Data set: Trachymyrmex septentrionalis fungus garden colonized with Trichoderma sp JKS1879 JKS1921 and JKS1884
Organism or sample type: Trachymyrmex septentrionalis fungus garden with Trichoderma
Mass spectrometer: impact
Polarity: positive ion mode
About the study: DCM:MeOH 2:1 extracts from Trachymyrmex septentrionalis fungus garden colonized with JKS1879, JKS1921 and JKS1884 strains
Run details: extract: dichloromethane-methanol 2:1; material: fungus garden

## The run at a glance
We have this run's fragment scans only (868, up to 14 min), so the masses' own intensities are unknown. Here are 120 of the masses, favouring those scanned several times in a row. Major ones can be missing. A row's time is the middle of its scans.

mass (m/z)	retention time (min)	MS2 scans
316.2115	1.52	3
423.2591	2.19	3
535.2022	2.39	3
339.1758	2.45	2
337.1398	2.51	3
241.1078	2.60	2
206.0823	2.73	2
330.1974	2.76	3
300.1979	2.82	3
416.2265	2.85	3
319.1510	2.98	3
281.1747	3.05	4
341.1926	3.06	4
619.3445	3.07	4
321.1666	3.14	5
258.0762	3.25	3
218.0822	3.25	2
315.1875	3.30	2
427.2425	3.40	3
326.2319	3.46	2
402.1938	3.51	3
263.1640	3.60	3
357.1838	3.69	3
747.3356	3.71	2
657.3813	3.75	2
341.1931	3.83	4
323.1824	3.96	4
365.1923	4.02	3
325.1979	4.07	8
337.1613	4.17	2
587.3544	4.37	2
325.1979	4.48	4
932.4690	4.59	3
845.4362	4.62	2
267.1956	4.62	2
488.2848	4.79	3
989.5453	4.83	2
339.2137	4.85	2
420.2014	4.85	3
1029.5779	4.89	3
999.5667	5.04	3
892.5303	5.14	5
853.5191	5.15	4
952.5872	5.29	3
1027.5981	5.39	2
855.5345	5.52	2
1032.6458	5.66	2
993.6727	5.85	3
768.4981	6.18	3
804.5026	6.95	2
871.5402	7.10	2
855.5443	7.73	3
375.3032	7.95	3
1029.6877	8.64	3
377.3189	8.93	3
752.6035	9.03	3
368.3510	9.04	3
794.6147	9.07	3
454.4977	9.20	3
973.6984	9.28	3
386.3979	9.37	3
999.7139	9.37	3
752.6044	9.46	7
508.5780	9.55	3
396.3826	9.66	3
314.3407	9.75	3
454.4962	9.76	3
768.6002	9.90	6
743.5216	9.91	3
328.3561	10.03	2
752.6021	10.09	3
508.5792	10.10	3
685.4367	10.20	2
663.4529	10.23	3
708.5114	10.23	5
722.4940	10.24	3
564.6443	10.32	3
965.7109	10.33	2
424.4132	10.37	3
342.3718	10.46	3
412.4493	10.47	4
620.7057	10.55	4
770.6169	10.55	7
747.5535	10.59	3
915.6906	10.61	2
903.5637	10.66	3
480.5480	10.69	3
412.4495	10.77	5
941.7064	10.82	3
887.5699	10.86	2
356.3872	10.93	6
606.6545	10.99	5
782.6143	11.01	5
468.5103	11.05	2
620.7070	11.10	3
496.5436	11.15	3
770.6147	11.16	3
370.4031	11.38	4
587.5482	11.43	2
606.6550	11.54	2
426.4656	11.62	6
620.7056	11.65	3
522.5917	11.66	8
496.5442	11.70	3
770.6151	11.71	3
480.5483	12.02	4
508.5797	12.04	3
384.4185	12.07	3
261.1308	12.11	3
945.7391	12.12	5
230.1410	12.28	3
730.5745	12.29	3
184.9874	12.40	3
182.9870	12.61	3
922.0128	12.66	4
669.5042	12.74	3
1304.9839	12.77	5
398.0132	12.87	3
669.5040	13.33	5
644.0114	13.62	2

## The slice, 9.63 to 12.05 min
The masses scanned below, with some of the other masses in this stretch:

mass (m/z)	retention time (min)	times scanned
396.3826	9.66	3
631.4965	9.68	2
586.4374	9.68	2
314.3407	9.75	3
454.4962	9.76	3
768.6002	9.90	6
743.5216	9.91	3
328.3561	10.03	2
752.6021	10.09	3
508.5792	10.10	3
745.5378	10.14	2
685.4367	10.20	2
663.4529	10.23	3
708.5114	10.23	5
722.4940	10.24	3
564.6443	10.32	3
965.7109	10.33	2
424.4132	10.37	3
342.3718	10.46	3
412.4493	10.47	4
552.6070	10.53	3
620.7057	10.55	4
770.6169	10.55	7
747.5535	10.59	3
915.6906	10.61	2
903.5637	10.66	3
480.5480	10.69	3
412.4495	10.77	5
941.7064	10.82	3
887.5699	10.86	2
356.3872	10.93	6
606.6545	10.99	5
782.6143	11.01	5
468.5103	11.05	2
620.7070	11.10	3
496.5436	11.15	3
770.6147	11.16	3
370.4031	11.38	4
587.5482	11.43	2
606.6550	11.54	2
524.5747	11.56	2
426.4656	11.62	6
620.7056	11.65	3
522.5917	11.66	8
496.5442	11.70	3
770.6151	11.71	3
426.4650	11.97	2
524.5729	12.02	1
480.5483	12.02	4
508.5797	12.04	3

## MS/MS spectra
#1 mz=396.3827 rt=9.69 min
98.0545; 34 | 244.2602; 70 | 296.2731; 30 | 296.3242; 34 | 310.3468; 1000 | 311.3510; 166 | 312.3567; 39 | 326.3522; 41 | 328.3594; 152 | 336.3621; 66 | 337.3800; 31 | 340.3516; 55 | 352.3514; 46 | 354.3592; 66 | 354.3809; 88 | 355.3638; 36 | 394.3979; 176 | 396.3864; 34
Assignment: Candidate ion formulas, none certain: C25H50NO2+ 0.45. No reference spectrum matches.

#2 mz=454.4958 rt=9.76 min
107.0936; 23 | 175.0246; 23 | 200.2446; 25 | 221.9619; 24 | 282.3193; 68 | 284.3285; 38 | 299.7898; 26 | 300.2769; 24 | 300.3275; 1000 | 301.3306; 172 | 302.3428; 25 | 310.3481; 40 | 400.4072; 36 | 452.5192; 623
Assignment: Ion formula probably C30H64NO+.

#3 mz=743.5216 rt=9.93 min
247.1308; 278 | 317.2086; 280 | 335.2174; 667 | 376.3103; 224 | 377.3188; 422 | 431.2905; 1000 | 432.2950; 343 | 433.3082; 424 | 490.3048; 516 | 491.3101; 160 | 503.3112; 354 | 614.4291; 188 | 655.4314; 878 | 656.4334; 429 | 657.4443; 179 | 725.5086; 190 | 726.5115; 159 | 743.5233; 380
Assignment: Candidate ion formulas, none certain: C43H71N2O8+ 0.15. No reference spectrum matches.

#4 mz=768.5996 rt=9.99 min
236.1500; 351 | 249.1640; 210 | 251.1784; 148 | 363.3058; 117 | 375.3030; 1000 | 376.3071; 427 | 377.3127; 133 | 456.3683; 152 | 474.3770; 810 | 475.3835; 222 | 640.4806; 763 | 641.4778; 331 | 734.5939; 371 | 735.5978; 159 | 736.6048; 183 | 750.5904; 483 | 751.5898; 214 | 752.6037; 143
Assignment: Neutral losses: H2O to 750.5904. No formula scored well. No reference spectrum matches.

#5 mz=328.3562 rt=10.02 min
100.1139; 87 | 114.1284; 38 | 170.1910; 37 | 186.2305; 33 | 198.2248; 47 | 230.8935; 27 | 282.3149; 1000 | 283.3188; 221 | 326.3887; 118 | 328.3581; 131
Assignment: Neutral losses: C2H6O to 282.3149. Ion formula probably C21H46NO+.

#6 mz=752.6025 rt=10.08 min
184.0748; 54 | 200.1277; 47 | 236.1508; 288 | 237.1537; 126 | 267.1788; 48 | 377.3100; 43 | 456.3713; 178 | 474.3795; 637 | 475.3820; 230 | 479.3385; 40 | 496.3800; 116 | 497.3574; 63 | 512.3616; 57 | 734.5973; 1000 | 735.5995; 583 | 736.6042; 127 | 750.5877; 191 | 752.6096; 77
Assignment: Neutral losses: H2O to 734.5973. Ion formula probably C44H82NO8+. This spectrum alone may not be enough to confirm it.

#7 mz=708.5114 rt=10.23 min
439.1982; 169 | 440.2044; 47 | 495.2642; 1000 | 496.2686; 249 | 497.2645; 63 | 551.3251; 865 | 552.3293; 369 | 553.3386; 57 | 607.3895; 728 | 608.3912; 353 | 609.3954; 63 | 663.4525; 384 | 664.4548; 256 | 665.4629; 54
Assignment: Candidate ion formulas, none certain: C37H75NO9P+ 0.10. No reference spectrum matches.

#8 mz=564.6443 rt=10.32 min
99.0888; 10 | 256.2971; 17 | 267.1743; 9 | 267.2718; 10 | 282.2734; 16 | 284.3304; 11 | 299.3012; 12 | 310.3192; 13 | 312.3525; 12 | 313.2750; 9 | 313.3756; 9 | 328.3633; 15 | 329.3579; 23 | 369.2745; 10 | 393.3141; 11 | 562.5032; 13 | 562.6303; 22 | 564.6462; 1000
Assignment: Ion formula probably C39H82N+. This scan alone may not settle the call.

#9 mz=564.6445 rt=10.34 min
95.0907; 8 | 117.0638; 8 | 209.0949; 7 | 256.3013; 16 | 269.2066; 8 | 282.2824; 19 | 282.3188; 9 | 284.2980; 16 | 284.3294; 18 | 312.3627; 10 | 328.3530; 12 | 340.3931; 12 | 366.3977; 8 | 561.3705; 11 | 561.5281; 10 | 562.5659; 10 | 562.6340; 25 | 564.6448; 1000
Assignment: Ion formula probably C39H82N+.

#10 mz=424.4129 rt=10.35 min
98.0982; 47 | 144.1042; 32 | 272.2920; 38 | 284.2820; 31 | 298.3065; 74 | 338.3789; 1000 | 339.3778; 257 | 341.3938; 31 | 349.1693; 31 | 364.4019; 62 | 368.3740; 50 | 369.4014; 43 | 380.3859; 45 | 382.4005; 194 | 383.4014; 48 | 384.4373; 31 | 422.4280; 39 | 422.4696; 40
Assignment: Ion formula probably C27H54NO2+. This scan alone may not settle the call.

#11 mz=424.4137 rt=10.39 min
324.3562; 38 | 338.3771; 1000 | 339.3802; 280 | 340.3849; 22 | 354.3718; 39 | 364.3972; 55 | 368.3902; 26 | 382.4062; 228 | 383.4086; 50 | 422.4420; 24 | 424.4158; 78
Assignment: Neutral losses: C2H2O to 382.4062. Ion formula probably C27H54NO2+. This scan alone may not settle the call.

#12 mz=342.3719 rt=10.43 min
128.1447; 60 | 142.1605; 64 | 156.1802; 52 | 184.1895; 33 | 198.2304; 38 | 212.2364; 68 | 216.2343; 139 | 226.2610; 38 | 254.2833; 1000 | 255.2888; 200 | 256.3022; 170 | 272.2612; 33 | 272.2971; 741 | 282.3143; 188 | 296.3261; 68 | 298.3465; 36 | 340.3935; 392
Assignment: Small ions: 142.1605 C9H20N+, 128.1447 C8H18N+. No formula scored well. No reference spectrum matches.

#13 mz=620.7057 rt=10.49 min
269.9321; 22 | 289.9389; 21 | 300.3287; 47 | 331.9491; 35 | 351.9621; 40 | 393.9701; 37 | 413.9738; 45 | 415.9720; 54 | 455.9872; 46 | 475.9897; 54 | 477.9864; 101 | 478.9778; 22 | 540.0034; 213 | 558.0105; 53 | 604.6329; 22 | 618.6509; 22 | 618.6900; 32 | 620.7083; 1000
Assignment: Reads as inorganic or metal-containing ion.

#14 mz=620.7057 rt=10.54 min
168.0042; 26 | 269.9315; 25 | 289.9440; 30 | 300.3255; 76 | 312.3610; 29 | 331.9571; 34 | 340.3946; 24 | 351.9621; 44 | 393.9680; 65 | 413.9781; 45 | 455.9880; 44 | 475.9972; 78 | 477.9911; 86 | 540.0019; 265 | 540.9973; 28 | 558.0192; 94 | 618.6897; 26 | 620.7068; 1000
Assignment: Reads as inorganic or metal-containing ion.

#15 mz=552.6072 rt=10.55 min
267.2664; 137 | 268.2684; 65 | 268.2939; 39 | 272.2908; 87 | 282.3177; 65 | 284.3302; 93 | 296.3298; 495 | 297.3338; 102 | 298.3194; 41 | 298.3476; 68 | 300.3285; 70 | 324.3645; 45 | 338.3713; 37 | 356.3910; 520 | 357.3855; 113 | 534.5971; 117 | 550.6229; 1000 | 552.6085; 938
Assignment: Ion formula probably C37H78NO+.

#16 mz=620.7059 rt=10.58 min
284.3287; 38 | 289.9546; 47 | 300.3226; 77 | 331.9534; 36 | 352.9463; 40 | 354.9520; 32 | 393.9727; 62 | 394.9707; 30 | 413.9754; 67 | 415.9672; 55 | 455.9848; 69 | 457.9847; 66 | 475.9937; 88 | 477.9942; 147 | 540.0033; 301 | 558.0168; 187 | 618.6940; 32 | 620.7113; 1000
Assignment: Reads as inorganic or metal-containing ion.

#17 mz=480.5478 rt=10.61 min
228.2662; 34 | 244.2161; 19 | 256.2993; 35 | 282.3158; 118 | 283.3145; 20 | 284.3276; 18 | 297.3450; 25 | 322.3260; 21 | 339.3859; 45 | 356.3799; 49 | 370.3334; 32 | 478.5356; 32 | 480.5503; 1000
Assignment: Ion formula probably C33H70N+. This scan alone may not settle the call.

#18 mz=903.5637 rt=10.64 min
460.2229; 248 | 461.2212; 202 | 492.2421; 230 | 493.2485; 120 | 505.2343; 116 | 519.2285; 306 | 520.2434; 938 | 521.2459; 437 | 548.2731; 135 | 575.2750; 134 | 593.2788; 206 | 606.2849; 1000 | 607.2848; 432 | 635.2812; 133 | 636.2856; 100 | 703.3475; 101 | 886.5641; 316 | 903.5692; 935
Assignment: Ion formula probably C55H75N4O7+. This spectrum alone may not be enough to confirm it.

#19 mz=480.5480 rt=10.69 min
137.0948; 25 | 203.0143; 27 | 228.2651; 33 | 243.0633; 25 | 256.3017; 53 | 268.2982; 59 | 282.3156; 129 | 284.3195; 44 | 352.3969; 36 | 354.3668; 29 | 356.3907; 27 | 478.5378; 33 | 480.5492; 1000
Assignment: Ion formula probably C33H70N+.

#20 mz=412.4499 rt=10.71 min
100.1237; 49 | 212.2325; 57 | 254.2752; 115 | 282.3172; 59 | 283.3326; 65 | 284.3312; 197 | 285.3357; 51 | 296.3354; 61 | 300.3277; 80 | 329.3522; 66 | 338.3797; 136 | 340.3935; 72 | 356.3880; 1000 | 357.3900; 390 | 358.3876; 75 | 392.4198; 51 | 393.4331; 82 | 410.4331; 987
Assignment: Neutral losses: C4H8 to 356.3880. Ion formula probably C27H58NO+. This scan alone may not settle the call.

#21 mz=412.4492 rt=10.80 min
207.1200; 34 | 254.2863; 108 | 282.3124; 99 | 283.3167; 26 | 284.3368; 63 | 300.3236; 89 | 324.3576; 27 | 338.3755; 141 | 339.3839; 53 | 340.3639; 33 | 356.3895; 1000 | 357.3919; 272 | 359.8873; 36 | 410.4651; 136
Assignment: Neutral losses: C4H8 to 356.3895. Ion formula probably C27H58NO+. This scan alone may not settle the call.

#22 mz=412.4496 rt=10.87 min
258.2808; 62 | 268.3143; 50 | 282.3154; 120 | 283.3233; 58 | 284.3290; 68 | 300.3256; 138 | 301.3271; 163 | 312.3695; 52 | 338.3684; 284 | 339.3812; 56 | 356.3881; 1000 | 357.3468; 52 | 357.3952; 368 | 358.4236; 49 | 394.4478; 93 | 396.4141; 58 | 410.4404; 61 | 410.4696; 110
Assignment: Neutral losses: C4H8 to 356.3881. Ion formula probably C27H58NO+. This scan alone may not settle the call.

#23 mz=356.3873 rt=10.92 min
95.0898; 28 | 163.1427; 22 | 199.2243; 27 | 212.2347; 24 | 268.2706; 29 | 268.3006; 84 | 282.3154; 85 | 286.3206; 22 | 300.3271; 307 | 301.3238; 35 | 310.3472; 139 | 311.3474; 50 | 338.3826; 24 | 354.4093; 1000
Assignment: Neutral losses: C2H6O to 310.3472, C4H8 to 300.3271. No formula scored well. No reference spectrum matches.

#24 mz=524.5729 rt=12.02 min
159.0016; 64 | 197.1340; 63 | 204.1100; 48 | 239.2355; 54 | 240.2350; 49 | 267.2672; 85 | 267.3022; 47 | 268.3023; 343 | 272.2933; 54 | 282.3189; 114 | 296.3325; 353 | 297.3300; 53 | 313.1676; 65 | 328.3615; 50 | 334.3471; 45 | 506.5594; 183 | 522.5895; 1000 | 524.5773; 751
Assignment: Likely formula C35H73NO ([M+H]+, ion C35H74NO+).

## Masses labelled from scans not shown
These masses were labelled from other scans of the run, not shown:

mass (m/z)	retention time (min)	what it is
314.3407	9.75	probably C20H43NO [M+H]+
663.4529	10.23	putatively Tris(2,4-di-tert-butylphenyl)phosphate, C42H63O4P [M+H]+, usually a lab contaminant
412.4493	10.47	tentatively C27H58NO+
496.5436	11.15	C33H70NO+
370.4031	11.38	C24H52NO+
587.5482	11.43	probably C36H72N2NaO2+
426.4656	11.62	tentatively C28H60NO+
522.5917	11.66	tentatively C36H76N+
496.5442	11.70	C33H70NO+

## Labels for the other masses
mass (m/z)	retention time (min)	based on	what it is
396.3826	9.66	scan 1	unknown
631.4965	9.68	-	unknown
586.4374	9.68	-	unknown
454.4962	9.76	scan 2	tentatively C30H64NO+
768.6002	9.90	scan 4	unknown
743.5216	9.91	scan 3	unknown
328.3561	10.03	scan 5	tentatively C21H46NO+
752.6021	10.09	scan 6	tentatively C44H82NO8+
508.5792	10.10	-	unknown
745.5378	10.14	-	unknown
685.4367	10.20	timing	probably [M+Na]+ of the molecule that gives 663.4529 (putatively Tris(2,4-di-tert-butylphenyl)phosphate), usually a lab contaminant
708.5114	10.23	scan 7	unknown
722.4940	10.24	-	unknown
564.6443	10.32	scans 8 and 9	tentatively C39H82N+
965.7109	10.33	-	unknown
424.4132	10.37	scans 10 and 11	tentatively C27H54NO2+
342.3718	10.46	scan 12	unknown
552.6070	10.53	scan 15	tentatively C37H78NO+
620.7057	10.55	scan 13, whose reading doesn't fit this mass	unknown
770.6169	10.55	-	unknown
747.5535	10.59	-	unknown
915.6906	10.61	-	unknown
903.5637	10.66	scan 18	tentatively C55H75N4O7+
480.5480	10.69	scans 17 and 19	tentatively C33H70N+
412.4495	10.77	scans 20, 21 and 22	tentatively C27H58NO+
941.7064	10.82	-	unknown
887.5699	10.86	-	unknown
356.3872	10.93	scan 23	unknown
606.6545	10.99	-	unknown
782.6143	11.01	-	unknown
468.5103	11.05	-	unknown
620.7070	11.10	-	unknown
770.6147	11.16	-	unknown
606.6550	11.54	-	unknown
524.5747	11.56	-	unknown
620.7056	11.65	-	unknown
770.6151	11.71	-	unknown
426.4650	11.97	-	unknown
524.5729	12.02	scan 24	probably C35H73NO [M+H]+
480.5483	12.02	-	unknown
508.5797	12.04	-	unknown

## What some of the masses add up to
- At 10.23 min, 2 masses probably come from one molecule, putatively Tris(2,4-di-tert-butylphenyl)phosphate (C42H63O4P), usually a lab contaminant: 663.4529 [M+H]+ and 685.4367 [M+Na]+.